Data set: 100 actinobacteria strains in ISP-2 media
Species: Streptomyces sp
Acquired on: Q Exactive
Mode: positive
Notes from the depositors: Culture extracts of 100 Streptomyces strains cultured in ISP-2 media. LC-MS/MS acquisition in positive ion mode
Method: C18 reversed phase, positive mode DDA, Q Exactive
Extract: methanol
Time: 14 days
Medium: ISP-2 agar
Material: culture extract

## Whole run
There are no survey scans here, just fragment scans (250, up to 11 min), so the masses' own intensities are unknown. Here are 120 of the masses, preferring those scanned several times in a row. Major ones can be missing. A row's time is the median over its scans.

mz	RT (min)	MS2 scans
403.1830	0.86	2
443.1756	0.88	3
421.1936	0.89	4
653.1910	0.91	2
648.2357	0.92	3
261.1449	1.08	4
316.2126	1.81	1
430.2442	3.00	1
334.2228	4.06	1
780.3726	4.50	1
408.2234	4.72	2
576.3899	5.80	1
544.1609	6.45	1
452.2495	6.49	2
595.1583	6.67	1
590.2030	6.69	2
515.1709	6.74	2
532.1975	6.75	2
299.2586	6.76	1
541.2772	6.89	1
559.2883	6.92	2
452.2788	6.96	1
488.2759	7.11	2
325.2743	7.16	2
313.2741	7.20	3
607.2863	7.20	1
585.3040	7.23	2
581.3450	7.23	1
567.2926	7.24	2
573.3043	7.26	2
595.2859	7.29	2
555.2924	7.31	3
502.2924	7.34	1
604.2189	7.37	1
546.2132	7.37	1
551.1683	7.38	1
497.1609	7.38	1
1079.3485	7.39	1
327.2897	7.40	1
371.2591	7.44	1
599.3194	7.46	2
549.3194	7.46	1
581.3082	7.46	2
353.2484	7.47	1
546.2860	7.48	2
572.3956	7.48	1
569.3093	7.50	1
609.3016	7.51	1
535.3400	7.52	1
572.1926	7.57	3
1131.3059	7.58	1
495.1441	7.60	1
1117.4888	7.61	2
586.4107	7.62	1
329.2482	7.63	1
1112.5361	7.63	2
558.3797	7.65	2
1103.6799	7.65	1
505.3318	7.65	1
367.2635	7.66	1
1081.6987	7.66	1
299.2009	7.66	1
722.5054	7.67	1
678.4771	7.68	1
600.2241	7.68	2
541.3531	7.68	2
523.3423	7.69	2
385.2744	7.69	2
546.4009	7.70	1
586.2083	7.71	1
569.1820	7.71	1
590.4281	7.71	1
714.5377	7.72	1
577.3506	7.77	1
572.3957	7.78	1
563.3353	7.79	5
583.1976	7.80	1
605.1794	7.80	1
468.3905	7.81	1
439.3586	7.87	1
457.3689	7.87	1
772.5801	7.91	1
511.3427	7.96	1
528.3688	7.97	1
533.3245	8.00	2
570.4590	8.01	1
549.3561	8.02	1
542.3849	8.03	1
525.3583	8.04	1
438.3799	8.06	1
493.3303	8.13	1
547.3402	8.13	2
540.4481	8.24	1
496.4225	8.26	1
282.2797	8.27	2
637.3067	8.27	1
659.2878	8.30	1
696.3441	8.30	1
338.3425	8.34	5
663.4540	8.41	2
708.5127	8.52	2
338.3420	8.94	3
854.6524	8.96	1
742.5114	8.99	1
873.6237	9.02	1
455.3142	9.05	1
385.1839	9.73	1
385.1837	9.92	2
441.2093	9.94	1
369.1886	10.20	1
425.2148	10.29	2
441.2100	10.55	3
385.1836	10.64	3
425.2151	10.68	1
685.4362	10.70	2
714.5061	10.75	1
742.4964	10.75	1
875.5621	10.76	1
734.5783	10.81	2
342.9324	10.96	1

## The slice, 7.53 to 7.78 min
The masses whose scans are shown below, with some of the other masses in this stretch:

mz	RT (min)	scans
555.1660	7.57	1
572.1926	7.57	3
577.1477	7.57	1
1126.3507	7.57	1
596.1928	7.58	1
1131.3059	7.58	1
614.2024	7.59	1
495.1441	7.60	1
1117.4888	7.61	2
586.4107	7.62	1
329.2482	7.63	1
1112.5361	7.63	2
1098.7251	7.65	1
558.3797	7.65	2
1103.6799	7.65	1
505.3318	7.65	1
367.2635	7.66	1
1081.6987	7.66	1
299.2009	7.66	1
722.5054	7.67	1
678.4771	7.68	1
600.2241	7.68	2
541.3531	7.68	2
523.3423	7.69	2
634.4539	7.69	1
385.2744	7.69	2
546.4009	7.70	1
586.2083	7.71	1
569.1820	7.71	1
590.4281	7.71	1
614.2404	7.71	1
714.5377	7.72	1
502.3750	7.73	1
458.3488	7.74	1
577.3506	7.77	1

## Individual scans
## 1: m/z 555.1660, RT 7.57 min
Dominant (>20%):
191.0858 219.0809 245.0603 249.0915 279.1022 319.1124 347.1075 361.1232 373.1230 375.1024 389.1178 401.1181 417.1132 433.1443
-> C32H27O9+; most likely C32H26O9 as [M+H]+. No structure assigned. Confidence 0.84.
Peak assignments:
  191.0858: C15H11+
  219.0809: C16H11O+
  245.0603: C17H9O2+
  249.0915: C17H13O2+
  279.1022: C18H15O3+
  319.1124: C24H15O+
  347.1075: C25H15O2+
  361.1232: C26H17O2+
  373.1230: C27H17O2+
  375.1024: C26H15O3+
  389.1178: C27H17O3+
  401.1181: C28H17O3+
  417.1132: C28H17O4+
  433.1443: C29H21O4+

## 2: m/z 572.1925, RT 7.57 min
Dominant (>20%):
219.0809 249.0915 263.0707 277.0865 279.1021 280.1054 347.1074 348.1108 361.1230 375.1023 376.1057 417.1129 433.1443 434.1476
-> Comes out with scan 1, and together they fit one molecule, C32H26O9, as [M+H]+ there and [M+NH4]+ here. So this ion is probably C32H30NO9+.
Peak assignments:
  219.0809: C16H11O+
  249.0915: C17H13O2+
  263.0707: C17H11O3+
  277.0865: C18H13O3+
  279.1021: C18H15O3+
  347.1074: C25H15O2+
  361.1230: C26H17O2+
  375.1023: C26H15O3+
  433.1443: C29H21O4+

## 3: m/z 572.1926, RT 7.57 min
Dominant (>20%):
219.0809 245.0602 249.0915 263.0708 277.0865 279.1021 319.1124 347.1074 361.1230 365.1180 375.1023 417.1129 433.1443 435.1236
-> Appears at about the same time as scan 1, and the two masses fit one molecule, C32H26O9, as [M+H]+ there and [M+NH4]+ here. So this ion is probably C32H30NO9+.
Peak assignments:
  219.0809: C16H11O+
  245.0602: C17H9O2+
  249.0915: C17H13O2+
  263.0708: C17H11O3+
  277.0865: C18H13O3+
  279.1021: C18H15O3+
  319.1124: C24H15O+
  347.1074: C25H15O2+
  361.1230: C26H17O2+
  365.1180: C25H17O3+
  375.1023: C26H15O3+
  433.1443: C29H21O4+
  435.1236: C28H19O5+

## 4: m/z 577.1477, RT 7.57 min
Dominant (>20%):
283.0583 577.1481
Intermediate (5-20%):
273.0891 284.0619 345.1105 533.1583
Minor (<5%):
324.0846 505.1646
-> Elutes with scan 1, and the two masses fit one molecule, C32H26O9, as [M+H]+ there and [M+Na]+ here. That would make the ion C32H26NaO9+.
Peak assignments:
  273.0891: C17H14NaO2+
  283.0583: C14H12NaO5+
  533.1583: C31H26NaO7+ (loss of CO2)
  577.1481: C32H26NaO9+ precursor

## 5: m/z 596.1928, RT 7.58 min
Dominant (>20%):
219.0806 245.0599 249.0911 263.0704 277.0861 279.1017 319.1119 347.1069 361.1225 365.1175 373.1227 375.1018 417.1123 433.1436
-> Ion formula probably C34H30NO9+. Another ion of the same compound would help confirm this. Confidence 0.64.
Peak assignments:
  219.0806: C16H11O+
  245.0599: C17H9O2+
  249.0911: C17H13O2+
  263.0704: C17H11O3+
  277.0861: C18H13O3+
  279.1017: C18H15O3+
  319.1119: C24H15O+
  347.1069: C25H15O2+
  361.1225: C26H17O2+
  365.1175: C25H17O3+
  373.1227: C27H17O2+
  375.1018: C26H15O3+
  417.1123: C28H17O4+
  433.1436: C29H21O4+

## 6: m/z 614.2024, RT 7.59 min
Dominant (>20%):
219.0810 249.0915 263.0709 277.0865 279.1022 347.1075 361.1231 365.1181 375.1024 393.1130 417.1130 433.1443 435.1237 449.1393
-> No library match. Tentative formulas, best first: C34H32NO10+ 0.52. Assuming C34H32NO10+: fragment formulas: 449.1393 C29H21O5+, 435.1237 C28H19O5+, 433.1443 C29H21O4+, 417.1130 C28H17O4+, 393.1130 C26H17O4+, 375.1024 C26H15O3+, 365.1181 C25H17O3+, 361.1231 C26H17O2+, 347.1075 C25H15O2+, 279.1022 C18H15O3+, 277.0865 C18H13O3+, 263.0709 C17H11O3+, 249.0915 C17H13O2+, 219.0810 C16H11O+.

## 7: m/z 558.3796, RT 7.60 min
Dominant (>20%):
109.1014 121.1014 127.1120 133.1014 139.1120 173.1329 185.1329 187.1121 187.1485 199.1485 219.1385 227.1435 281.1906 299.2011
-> C33H52NO6+; most likely C33H48O6 as [M+NH4]+. No structure assigned. Confidence 0.78.
Candidates for C33H48O6 [M+NH4]+, with the chance of each:
  Leptomycin, CCC(C=CC1OC(=O)C=CC1C)=CC(C)CC=CC(C)=CC(C)C(=O)C(C)C(O)C(C)CC(C)=CC(=O)O, p=0.24
  not listed, p=0.76
Peak assignments:
  109.1014: C8H13+
  121.1014: C9H13+
  127.1120: C8H15O+
  133.1014: C10H13+
  139.1120: C9H15O+
  173.1329: C13H17+
  185.1329: C14H17+
  187.1121: C13H15O+
  187.1485: C14H19+
  199.1485: C15H19+
  219.1385: C14H19O2+
  227.1435: C16H19O+
  281.1906: C20H25O+
  299.2011: C20H27O2+

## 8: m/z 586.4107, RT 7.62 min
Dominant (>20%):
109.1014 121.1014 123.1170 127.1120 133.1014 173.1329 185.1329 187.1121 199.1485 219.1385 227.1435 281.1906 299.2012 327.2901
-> Composition C35H56NO6+; not identified further. Confidence 0.98.
Peak assignments:
  109.1014: C8H13+
  121.1014: C9H13+
  123.1170: C9H15+
  127.1120: C8H15O+
  133.1014: C10H13+
  173.1329: C13H17+
  185.1329: C14H17+
  187.1121: C13H15O+
  199.1485: C15H19+
  219.1385: C14H19O2+
  227.1435: C16H19O+
  281.1906: C20H25O+
  299.2012: C20H27O2+
  327.2901: C20H39O3+

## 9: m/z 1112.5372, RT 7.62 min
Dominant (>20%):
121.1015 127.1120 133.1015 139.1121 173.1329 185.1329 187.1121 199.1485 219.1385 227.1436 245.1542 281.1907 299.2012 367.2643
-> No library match. No formula scored well. By mass alone: 173.1329 C13H17+, 139.1121 C9H15O+, 133.1015 C10H13+, 127.1120 C8H15O+, 121.1015 C9H13+.

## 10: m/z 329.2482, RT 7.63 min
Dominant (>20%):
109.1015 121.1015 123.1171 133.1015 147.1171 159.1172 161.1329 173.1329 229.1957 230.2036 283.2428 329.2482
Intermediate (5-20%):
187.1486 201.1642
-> Composition C22H33O2+; not identified further. Confidence 1.00.
Peak assignments:
  109.1015: C8H13+
  121.1015: C9H13+
  123.1171: C9H15+
  133.1015: C10H13+
  147.1171: C11H15+
  159.1172: C12H15+
  161.1329: C12H17+
  173.1329: C13H17+
  187.1486: C14H19+
  201.1642: C15H21+
  229.1957: C17H25+
  230.2036: C17H26+•
  283.2428: C21H31+ (loss of CH2O2)
  329.2482: C22H33O2+ precursor

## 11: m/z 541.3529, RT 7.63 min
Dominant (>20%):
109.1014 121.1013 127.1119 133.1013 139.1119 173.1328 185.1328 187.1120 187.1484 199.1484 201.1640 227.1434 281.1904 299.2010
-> Comes out with scan 7, and the two masses fit one molecule, C33H48O6, as [M+NH4]+ there and [M+H]+ here. So this ion is probably C33H49O6+.
Candidates for C33H48O6 [M+H]+, with the chance of each:
  Leptomycin, CCC(C=CC1OC(=O)C=CC1C)=CC(C)CC=CC(C)=CC(C)C(=O)C(C)C(O)C(C)CC(C)=CC(=O)O, p=0.24
  not listed, p=0.76
Peak assignments:
  109.1014: C8H13+
  121.1013: C9H13+
  127.1119: C8H15O+
  133.1013: C10H13+
  139.1119: C9H15O+
  173.1328: C13H17+
  185.1328: C14H17+
  187.1120: C13H15O+
  187.1484: C14H19+
  199.1484: C15H19+
  201.1640: C15H21+
  227.1434: C16H19O+
  281.1904: C20H25O+
  299.2010: C20H27O2+

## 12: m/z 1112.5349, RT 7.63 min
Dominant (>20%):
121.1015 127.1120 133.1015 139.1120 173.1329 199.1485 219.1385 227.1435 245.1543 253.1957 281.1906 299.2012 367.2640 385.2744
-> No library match. No formula scored well. By mass alone: 173.1329 C13H17+, 139.1120 C9H15O+, 133.1015 C10H13+, 127.1120 C8H15O+, 121.1015 C9H13+.

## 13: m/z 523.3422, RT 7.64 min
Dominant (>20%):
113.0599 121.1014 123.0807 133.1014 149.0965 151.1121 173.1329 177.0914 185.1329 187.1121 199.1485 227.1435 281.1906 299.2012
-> Appears at about the same time as scan 7, and the two masses fit one molecule, C33H48O6, as [M+NH4]+ there and [M+H-H2O]+ here. [M+H-H2O]+ of C33H48O6; a weak lead is Leptomycin, CCC(C=CC1OC(=O)C=CC1C)=CC(C)CC=CC(C)=CC(C)C(=O)C(C)C(O)C(C)CC(C)=CC(=O)O or something close to it. Confidence 0.52.
Candidates for C33H48O6 [M+H-H2O]+, with the chance of each:
  Leptomycin, CCC(C=CC1OC(=O)C=CC1C)=CC(C)CC=CC(C)=CC(C)C(=O)C(C)C(O)C(C)CC(C)=CC(=O)O, p=0.19
  not listed, p=0.81
Peak assignments:
  113.0599: C6H9O2+
  121.1014: C9H13+
  133.1014: C10H13+
  149.0965: C10H13O+
  151.1121: C10H15O+
  173.1329: C13H17+
  177.0914: C11H13O2+
  185.1329: C14H17+
  187.1121: C13H15O+
  199.1485: C15H19+
  227.1435: C16H19O+
  281.1906: C20H25O+
  299.2012: C20H27O2+

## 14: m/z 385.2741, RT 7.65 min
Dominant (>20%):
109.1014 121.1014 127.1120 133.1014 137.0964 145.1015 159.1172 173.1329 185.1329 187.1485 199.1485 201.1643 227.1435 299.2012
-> Composition C25H37O3+; not identified further. Confidence 1.00.
Peak assignments:
  109.1014: C8H13+
  121.1014: C9H13+
  127.1120: C8H15O+
  133.1014: C10H13+
  137.0964: C9H13O+
  145.1015: C11H13+
  159.1172: C12H15+
  173.1329: C13H17+
  185.1329: C14H17+
  187.1485: C14H19+
  199.1485: C15H19+
  201.1643: C15H21+
  227.1435: C16H19O+
  299.2012: C20H27O2+ (loss of C5H10O)

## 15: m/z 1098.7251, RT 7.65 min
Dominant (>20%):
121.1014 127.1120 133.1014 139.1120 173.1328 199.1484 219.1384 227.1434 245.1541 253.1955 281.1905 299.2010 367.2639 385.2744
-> Elutes with scan 13, and together they fit one molecule, C33H48O6, as [M+H-H2O]+ there and [2M+NH4]+ here. That would make the ion C66H100NO12+.
Peak assignments:
  121.1014: C9H13+
  127.1120: C8H15O+
  133.1014: C10H13+
  139.1120: C9H15O+
  173.1328: C13H17+
  199.1484: C15H19+
  219.1384: C14H19O2+
  227.1434: C16H19O+
  245.1541: C16H21O2+
  253.1955: C19H25+
  281.1905: C20H25O+
  299.2010: C20H27O2+
  367.2639: C25H35O2+
  385.2744: C25H37O3+

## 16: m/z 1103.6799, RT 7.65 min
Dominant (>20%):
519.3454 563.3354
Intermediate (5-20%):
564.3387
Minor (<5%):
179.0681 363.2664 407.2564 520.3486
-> Appears at about the same time as scan 13, and the two masses fit one molecule, C33H48O6, as [M+H-H2O]+ there and [2M+Na]+ here. So this ion is probably C66H96NaO12+.

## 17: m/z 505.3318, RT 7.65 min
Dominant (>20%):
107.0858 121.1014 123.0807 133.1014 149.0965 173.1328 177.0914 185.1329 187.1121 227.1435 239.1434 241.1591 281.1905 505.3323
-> Comes out with scan 13, and together they fit one molecule, C33H48O6, as [M+H-H2O]+ there and [M+H-2H2O]+ here. The ion is then C33H45O4+.
Candidates for C33H48O6 [M+H-2H2O]+, with the chance of each:
  Leptomycin, CCC(C=CC1OC(=O)C=CC1C)=CC(C)CC=CC(C)=CC(C)C(=O)C(C)C(O)C(C)CC(C)=CC(=O)O, p=0.30
  not listed, p=0.70
Peak assignments:
  107.0858: C8H11+
  121.1014: C9H13+
  133.1014: C10H13+
  149.0965: C10H13O+
  173.1328: C13H17+
  177.0914: C11H13O2+
  185.1329: C14H17+
  187.1121: C13H15O+
  227.1435: C16H19O+
  239.1434: C17H19O+
  241.1591: C17H21O+
  281.1905: C20H25O+
  505.3323: C33H45O4+ precursor

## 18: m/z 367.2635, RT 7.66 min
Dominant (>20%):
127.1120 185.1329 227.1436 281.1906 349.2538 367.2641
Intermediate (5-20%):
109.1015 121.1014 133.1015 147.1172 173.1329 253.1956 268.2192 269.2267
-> Composition C25H35O2+; not identified further. Confidence 1.00.
Peak assignments:
  109.1015: C8H13+
  121.1014: C9H13+
  127.1120: C8H15O+
  133.1015: C10H13+
  147.1172: C11H15+
  173.1329: C13H17+
  185.1329: C14H17+
  227.1436: C16H19O+
  253.1956: C19H25+
  268.2192: C20H28+•
  269.2267: C20H29+ (loss of C5H6O2)
  281.1906: C20H25O+ (loss of C5H10O)
  349.2538: C25H33O+ (loss of H2O)
  367.2641: C25H35O2+ precursor

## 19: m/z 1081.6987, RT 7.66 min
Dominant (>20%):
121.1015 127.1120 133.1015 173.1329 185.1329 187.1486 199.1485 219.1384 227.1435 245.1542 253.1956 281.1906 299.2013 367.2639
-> Appears at about the same time as scan 13, and together they fit one molecule, C33H48O6, as [M+H-H2O]+ there and [2M+H]+ here. So this ion is probably C66H97O12+.
Peak assignments:
  121.1015: C9H13+
  127.1120: C8H15O+
  133.1015: C10H13+
  173.1329: C13H17+
  185.1329: C14H17+
  187.1486: C14H19+
  199.1485: C15H19+
  219.1384: C14H19O2+
  227.1435: C16H19O+
  245.1542: C16H21O2+
  253.1956: C19H25+
  281.1906: C20H25O+
  299.2013: C20H27O2+
  367.2639: C25H35O2+

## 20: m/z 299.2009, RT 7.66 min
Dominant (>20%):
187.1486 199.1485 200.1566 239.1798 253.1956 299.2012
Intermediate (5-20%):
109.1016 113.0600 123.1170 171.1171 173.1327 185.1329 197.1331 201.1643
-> Composition C20H27O2+; not identified further. Confidence 1.00.
Peak assignments:
  109.1016: C8H13+
  113.0600: C6H9O2+
  123.1170: C9H15+
  171.1171: C13H15+
  173.1327: C13H17+
  185.1329: C14H17+
  187.1486: C14H19+
  197.1331: C15H17+
  199.1485: C15H19+
  200.1566: C15H20+•
  201.1643: C15H21+ (loss of C5H6O2)
  239.1798: C18H23+ (loss of C2H4O2)
  253.1956: C19H25+ (loss of CH2O2)
  299.2012: C20H27O2+ precursor

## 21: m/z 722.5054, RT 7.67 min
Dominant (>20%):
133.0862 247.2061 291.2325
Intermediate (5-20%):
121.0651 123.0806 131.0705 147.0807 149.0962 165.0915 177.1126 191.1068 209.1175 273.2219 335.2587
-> [M+NH4]+ of C37H68O12; a weak lead is CCCCCCCCCc1ccc(OCCOCCOCCOCCOCCOCCOCCOCCOCCOCCOCCO)cc1 or something close to it. Confidence 0.53. Class: Phenol ethers.
Candidates for C37H68O12 [M+NH4]+, with the chance of each:
  CCCCCCCCCc1ccc(OCCOCCOCCOCCOCCOCCOCCOCCOCCOCCOCCO)cc1, p=0.39
  CCCCCCC(C)(C)c1ccc(OCCOCCOCCOCCOCCOCCOCCOCCOCCOCCOCCO)cc1, p=0.05
  CCC(C)CCC(CC)c1ccc(OCCOCCOCCOCCOCCOCCOCCOCCOCCOCCOCCO)cc1, p=0.05
  CCCCCC(C)(CC)c1ccc(OCCOCCOCCOCCOCCOCCOCCOCCOCCOCCOCCO)cc1, p=0.04
  not listed, p=0.47
Peak assignments:
  121.0651: C8H9O+
  131.0705: C6H11O3+
  133.0862: C6H13O3+
  147.0807: C10H11O+
  149.0962: C10H13O+
  165.0915: C10H13O2+
  177.1126: C8H17O4+
  191.1068: C12H15O2+
  209.1175: C12H17O3+
  247.2061: C17H27O+
  273.2219: C19H29O+
  291.2325: C19H31O2+
  335.2587: C21H35O3+

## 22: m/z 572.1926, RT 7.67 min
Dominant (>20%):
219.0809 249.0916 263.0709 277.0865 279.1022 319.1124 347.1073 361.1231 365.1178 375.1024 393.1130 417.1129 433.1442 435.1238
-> Elutes with scan 1, and the two masses fit one molecule, C32H26O9, as [M+H]+ there and [M+NH4]+ here. Without that clue: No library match. Tentative formulas, best first: C32H30NO9+ 0.41.

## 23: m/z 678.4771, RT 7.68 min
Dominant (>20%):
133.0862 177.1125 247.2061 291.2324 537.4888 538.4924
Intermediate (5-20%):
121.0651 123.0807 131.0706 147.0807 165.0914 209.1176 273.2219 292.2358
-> [M+NH4]+ of C35H64O11; a weak lead is CCCCCCCCCc1ccc(OCCOCCOCCOCCOCCOCCOCCOCCOCCOCCO)cc1 or something close to it. Confidence 0.52. Class: Phenol ethers.
Candidates for C35H64O11 [M+NH4]+, with the chance of each:
  CCCCCCCCCc1ccc(OCCOCCOCCOCCOCCOCCOCCOCCOCCOCCO)cc1, p=0.20
  CCCCCC(C)(CC)c1ccc(OCCOCCOCCOCCOCCOCCOCCOCCOCCOCCO)cc1, p=0.03
  not listed, p=0.77
Peak assignments:
  121.0651: C8H9O+
  131.0706: C6H11O3+
  133.0862: C6H13O3+
  147.0807: C10H11O+
  165.0914: C10H13O2+
  177.1125: C8H17O4+
  209.1176: C12H17O3+
  247.2061: C17H27O+
  273.2219: C19H29O+
  291.2324: C19H31O2+
  537.4888: C34H65O4+

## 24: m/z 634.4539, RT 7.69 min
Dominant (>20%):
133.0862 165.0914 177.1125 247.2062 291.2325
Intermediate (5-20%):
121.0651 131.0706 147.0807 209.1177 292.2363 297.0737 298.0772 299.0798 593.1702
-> [M+NH4]+ of C33H60O10; best candidate, uncertain: Nonoxynol-9, CCCCCCCCCc1ccc(OCCOCCOCCOCCOCCOCCOCCOCCOCCO)cc1. Confidence 0.52. Class: Phenol ethers.
Candidates for C33H60O10 [M+NH4]+, with the chance of each:
  Nonoxynol-9, CCCCCCCCCc1ccc(OCCOCCOCCOCCOCCOCCOCCOCCOCCO)cc1, p=0.52
  CCC(C)CCC(CC)c1ccc(OCCOCCOCCOCCOCCOCCOCCOCCOCCO)cc1, p=0.07
  CCC(C)CC(C)(CC)c1ccc(OCCOCCOCCOCCOCCOCCOCCOCCOCCO)cc1, p=0.06
  CCCCCCC(C)(C)c1ccc(OCCOCCOCCOCCOCCOCCOCCOCCOCCO)cc1, p=0.05
  not listed, p=0.30
Peak assignments:
  121.0651: C8H9O+
  131.0706: C6H11O3+
  133.0862: C6H13O3+
  147.0807: C10H11O+
  165.0914: C10H13O2+
  177.1125: C8H17O4+
  209.1177: C12H17O3+
  247.2062: C17H27O+
  291.2325: C19H31O2+
  298.0772: C9H16NO10+

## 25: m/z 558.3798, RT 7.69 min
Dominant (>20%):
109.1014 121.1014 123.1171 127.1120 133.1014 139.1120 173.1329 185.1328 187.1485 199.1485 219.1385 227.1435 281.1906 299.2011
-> Comes out with scan 13, and the two masses fit one molecule, C33H48O6, as [M+H-H2O]+ there and [M+NH4]+ here. That would make the ion C33H52NO6+.
Candidates for C33H48O6 [M+NH4]+, with the chance of each:
  Leptomycin, CCC(C=CC1OC(=O)C=CC1C)=CC(C)CC=CC(C)=CC(C)C(=O)C(C)C(O)C(C)CC(C)=CC(=O)O, p=0.24
  not listed, p=0.76
Peak assignments:
  109.1014: C8H13+
  121.1014: C9H13+
  123.1171: C9H15+
  127.1120: C8H15O+
  133.1014: C10H13+
  139.1120: C9H15O+
  173.1329: C13H17+
  185.1328: C14H17+
  187.1485: C14H19+
  199.1485: C15H19+
  219.1385: C14H19O2+
  227.1435: C16H19O+
  281.1906: C20H25O+
  299.2011: C20H27O2+

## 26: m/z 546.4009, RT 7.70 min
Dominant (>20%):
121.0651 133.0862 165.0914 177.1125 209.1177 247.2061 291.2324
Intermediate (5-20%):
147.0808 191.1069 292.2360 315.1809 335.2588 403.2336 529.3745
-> [M+NH4]+ of C29H52O8; a weak lead is CCCCCCCCCc1ccc(OCCOCCOCCOCCOCCOCCOCCO)cc1 or something close to it. Confidence 0.51.
Candidates for C29H52O8 [M+NH4]+, with the chance of each:
  CCCCCCCCCc1ccc(OCCOCCOCCOCCOCCOCCOCCO)cc1, p=0.21
  CCCCCCC(C)(C)c1ccc(OCCOCCOCCOCCOCCOCCOCCO)cc1, p=0.17
  not listed, p=0.62
Peak assignments:
  121.0651: C8H9O+
  147.0808: C10H11O+
  165.0914: C10H13O2+
  191.1069: C12H15O2+
  209.1177: C12H17O3+
  247.2061: C17H27O+
  291.2324: C19H31O2+
  315.1809: C16H27O6+
  403.2336: C20H35O8+
  529.3745: C29H53O8+ (loss of NH3)

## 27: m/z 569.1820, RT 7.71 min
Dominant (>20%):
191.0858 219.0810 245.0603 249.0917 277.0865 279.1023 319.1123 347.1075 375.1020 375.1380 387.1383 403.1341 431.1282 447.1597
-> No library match. Tentative formulas, best first: C33H29O9+ 0.41.

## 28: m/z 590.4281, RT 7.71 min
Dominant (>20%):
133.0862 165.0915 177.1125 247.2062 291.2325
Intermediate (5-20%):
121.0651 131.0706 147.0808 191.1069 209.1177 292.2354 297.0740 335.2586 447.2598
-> [M+NH4]+ of C31H56O9; a weak lead is CCCCCCCCCc1ccc(OCCOCCOCCOCCOCCOCCOCCOCCO)cc1 or something close to it. Confidence 0.52.
Candidates for C31H56O9 [M+NH4]+, with the chance of each:
  CCCCCCCCCc1ccc(OCCOCCOCCOCCOCCOCCOCCOCCO)cc1, p=0.32
  CCCCCCC(C)(C)c1ccc(OCCOCCOCCOCCOCCOCCOCCOCCO)cc1, p=0.06
  CCC(C)CCC(CC)c1ccc(OCCOCCOCCOCCOCCOCCOCCOCCO)cc1, p=0.04
  CCCCC(CCCC)c1ccc(OCCOCCOCCOCCOCCOCCOCCOCCO)cc1, p=0.04
  CCCCCC(C)(CC)c1ccc(OCCOCCOCCOCCOCCOCCOCCOCCO)cc1, p=0.03
  not listed, p=0.51
Peak assignments:
  121.0651: C8H9O+
  131.0706: C6H11O3+
  147.0808: C10H11O+
  165.0915: C10H13O2+
  191.1069: C12H15O2+
  209.1177: C12H17O3+
  247.2062: C17H27O+
  291.2325: C19H31O2+
  447.2598: C22H39O9+

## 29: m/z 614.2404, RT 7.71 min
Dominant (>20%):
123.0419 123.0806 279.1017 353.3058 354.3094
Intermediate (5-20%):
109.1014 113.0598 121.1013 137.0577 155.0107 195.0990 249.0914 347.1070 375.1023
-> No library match. No formula scored well. By mass alone: 121.1013 C9H13+, 113.0598 C6H9O2+, 109.1014 C8H13+.

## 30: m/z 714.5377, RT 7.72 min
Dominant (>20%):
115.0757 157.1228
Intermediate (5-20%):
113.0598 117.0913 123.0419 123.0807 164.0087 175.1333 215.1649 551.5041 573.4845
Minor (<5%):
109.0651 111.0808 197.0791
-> Ion formula probably C36H76NO12+. Confidence 0.54.
Candidates for C36H72O12 [M+NH4]+, with the chance of each:
  C=CCOCC(C)OCC(C)OCC(C)OCC(C)OCC(C)OCC(C)OCC(C)OCC(C)OCC(C)OCC(C)OCC(C)O (in silico), p=0.09
  C=CCOC(C)COC(C)COC(C)COC(C)COC(C)COC(C)COC(C)COC(C)COC(C)COC(C)COC(C)CO (in silico), p=0.04
  not listed, p=0.87
Peak assignments:
  111.0808: C7H11O+
  113.0598: C6H9O2+
  115.0757: C6H11O2+
  117.0913: C6H13O2+
  157.1228: C9H17O2+
  175.1333: C9H19O3+
  215.1649: C12H23O3+
  551.5041: C35H67O4+

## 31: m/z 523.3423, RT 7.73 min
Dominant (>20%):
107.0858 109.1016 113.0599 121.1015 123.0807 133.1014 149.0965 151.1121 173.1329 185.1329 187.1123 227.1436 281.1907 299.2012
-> Comes out with scan 7, and together they fit one molecule, C33H48O6, as [M+NH4]+ there and [M+H-H2O]+ here. [M+H-H2O]+ of C33H48O6; a weak lead is Leptomycin, CCC(C=CC1OC(=O)C=CC1C)=CC(C)CC=CC(C)=CC(C)C(=O)C(C)C(O)C(C)CC(C)=CC(=O)O or something close to it. Confidence 0.52.
Candidates for C33H48O6 [M+H-H2O]+, with the chance of each:
  Leptomycin, CCC(C=CC1OC(=O)C=CC1C)=CC(C)CC=CC(C)=CC(C)C(=O)C(C)C(O)C(C)CC(C)=CC(=O)O, p=0.19
  not listed, p=0.81
Peak assignments:
  107.0858: C8H11+
  109.1016: C8H13+
  113.0599: C6H9O2+
  121.1015: C9H13+
  133.1014: C10H13+
  149.0965: C10H13O+
  151.1121: C10H15O+
  173.1329: C13H17+
  185.1329: C14H17+
  187.1123: C13H15O+
  227.1436: C16H19O+
  281.1907: C20H25O+
  299.2012: C20H27O2+

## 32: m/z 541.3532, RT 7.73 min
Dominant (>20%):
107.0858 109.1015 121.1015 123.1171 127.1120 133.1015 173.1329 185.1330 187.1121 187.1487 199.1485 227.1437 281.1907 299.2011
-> Comes out with scan 13, and the two masses fit one molecule, C33H48O6, as [M+H-H2O]+ there and [M+H]+ here. The ion is then C33H49O6+.
Candidates for C33H48O6 [M+H]+, with the chance of each:
  Leptomycin, CCC(C=CC1OC(=O)C=CC1C)=CC(C)CC=CC(C)=CC(C)C(=O)C(C)C(O)C(C)CC(C)=CC(=O)O, p=0.24
  not listed, p=0.76
Peak assignments:
  107.0858: C8H11+
  109.1015: C8H13+
  121.1015: C9H13+
  123.1171: C9H15+
  127.1120: C8H15O+
  133.1015: C10H13+
  173.1329: C13H17+
  185.1330: C14H17+
  187.1121: C13H15O+
  187.1487: C14H19+
  199.1485: C15H19+
  227.1437: C16H19O+
  281.1907: C20H25O+
  299.2011: C20H27O2+

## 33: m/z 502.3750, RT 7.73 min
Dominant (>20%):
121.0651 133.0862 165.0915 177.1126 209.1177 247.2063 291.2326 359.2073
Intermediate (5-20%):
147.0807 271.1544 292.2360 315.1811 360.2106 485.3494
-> [M+NH4]+ of C27H48O7; a weak lead is CCCCCCCCCc1ccc(OCCOCCOCCOCCOCCOCCO)cc1 or something close to it. Confidence 0.51. Class: Benzene and substituted derivatives.
Candidates for C27H48O7 [M+NH4]+, with the chance of each:
  CCCCCCCCCc1ccc(OCCOCCOCCOCCOCCOCCO)cc1, p=0.37
  CCCCCCC(C)(C)c1ccc(OCCOCCOCCOCCOCCOCCO)cc1, p=0.29
  CCC(C)CCC(CC)c1ccc(OCCOCCOCCOCCOCCOCCO)cc1, p=0.04
  not listed, p=0.30
Peak assignments:
  121.0651: C8H9O+
  147.0807: C10H11O+
  165.0915: C10H13O2+
  209.1177: C12H17O3+
  247.2063: C17H27O+
  271.1544: C14H23O5+
  315.1811: C16H27O6+
  359.2073: C18H31O7+
  485.3494: C27H49O7+ (loss of NH3)

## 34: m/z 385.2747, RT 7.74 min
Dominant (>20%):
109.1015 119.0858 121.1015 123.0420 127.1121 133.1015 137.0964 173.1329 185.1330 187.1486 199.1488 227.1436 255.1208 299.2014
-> Composition C25H37O3+; not identified further. Confidence 1.00.
Peak assignments:
  109.1015: C8H13+
  119.0858: C9H11+
  121.1015: C9H13+
  127.1121: C8H15O+
  133.1015: C10H13+
  137.0964: C9H13O+
  173.1329: C13H17+
  185.1330: C14H17+
  187.1486: C14H19+
  199.1488: C15H19+
  227.1436: C16H19O+
  299.2014: C20H27O2+ (loss of C5H10O)

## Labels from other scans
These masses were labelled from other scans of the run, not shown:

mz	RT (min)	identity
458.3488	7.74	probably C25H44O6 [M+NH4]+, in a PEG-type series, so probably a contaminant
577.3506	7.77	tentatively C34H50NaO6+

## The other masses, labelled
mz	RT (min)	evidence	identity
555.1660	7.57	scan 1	probably C32H26O9 [M+H]+
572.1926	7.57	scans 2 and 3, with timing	probably [M+NH4]+ of the molecule that gives 555.1660 (C32H26O9)
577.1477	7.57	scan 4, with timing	probably [M+Na]+ of the molecule that gives 555.1660 (C32H26O9)
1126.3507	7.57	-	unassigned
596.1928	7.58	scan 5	tentatively C34H30NO9+
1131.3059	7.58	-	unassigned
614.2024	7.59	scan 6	unassigned
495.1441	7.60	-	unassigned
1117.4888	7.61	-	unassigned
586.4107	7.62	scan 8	C35H56NO6+
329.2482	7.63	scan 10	C22H33O2+
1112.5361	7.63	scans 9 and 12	unassigned
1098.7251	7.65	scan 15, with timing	probably [2M+NH4]+ of the molecule that gives 523.3423 (tentatively Leptomycin or an isomer)
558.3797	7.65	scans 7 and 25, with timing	probably [M+NH4]+ of the molecule that gives 523.3423 (tentatively Leptomycin or an isomer)
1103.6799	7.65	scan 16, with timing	probably [2M+Na]+ of the molecule that gives 523.3423 (tentatively Leptomycin or an isomer)
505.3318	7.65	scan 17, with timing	probably [M+H-2H2O]+ of the molecule that gives 523.3423 (tentatively Leptomycin or an isomer)
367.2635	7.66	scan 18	C25H35O2+
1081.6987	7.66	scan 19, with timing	probably [2M+H]+ of the molecule that gives 523.3423 (tentatively Leptomycin or an isomer)
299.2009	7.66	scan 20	C20H27O2+
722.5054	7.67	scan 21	tentatively CCCCCCCCCc1ccc(OCCOCCOCCOCCOCCOCCOCCOCCOCCOCCOCCO)cc1 or an isomer, C37H68O12 [M+NH4]+, usually a lab contaminant
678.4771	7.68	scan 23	tentatively CCCCCCCCCc1ccc(OCCOCCOCCOCCOCCOCCOCCOCCOCCOCCO)cc1 or an isomer, C35H64O11 [M+NH4]+, usually a lab contaminant
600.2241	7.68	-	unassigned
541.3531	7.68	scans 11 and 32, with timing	probably [M+H]+ of the molecule that gives 523.3423 (tentatively Leptomycin or an isomer)
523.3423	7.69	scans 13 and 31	tentatively Leptomycin or an isomer, C33H48O6 [M+H-H2O]+
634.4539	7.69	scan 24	tentatively Nonoxynol-9, C33H60O10 [M+NH4]+, usually a lab contaminant
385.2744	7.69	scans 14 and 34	C25H37O3+
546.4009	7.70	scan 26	tentatively CCCCCCCCCc1ccc(OCCOCCOCCOCCOCCOCCOCCO)cc1 or an isomer, C29H52O8 [M+NH4]+, usually a lab contaminant
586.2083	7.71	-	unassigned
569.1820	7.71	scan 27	unassigned
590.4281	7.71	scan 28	tentatively CCCCCCCCCc1ccc(OCCOCCOCCOCCOCCOCCOCCOCCO)cc1 or an isomer, C31H56O9 [M+NH4]+, usually a lab contaminant
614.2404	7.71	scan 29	unassigned
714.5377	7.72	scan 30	tentatively C36H76NO12+
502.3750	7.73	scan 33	tentatively CCCCCCCCCc1ccc(OCCOCCOCCOCCOCCOCCO)cc1 or an isomer, C27H48O7 [M+NH4]+, usually a lab contaminant

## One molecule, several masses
- At 7.57 min, 3 masses probably come from one molecule, C32H26O9: 555.1660 [M+H]+, 577.1477 [M+Na]+ and 572.1926 [M+NH4]+.
- At 7.69 min, 7 masses probably come from one molecule, tentatively Leptomycin or an isomer (C33H48O6): 523.3423 [M+H-H2O]+, 541.3531 [M+H]+, 558.3797 [M+NH4]+, 505.3318 [M+H-2H2O]+, 1081.6987 [2M+H]+, 1103.6799 [2M+Na]+ and 1098.7251 [2M+NH4]+.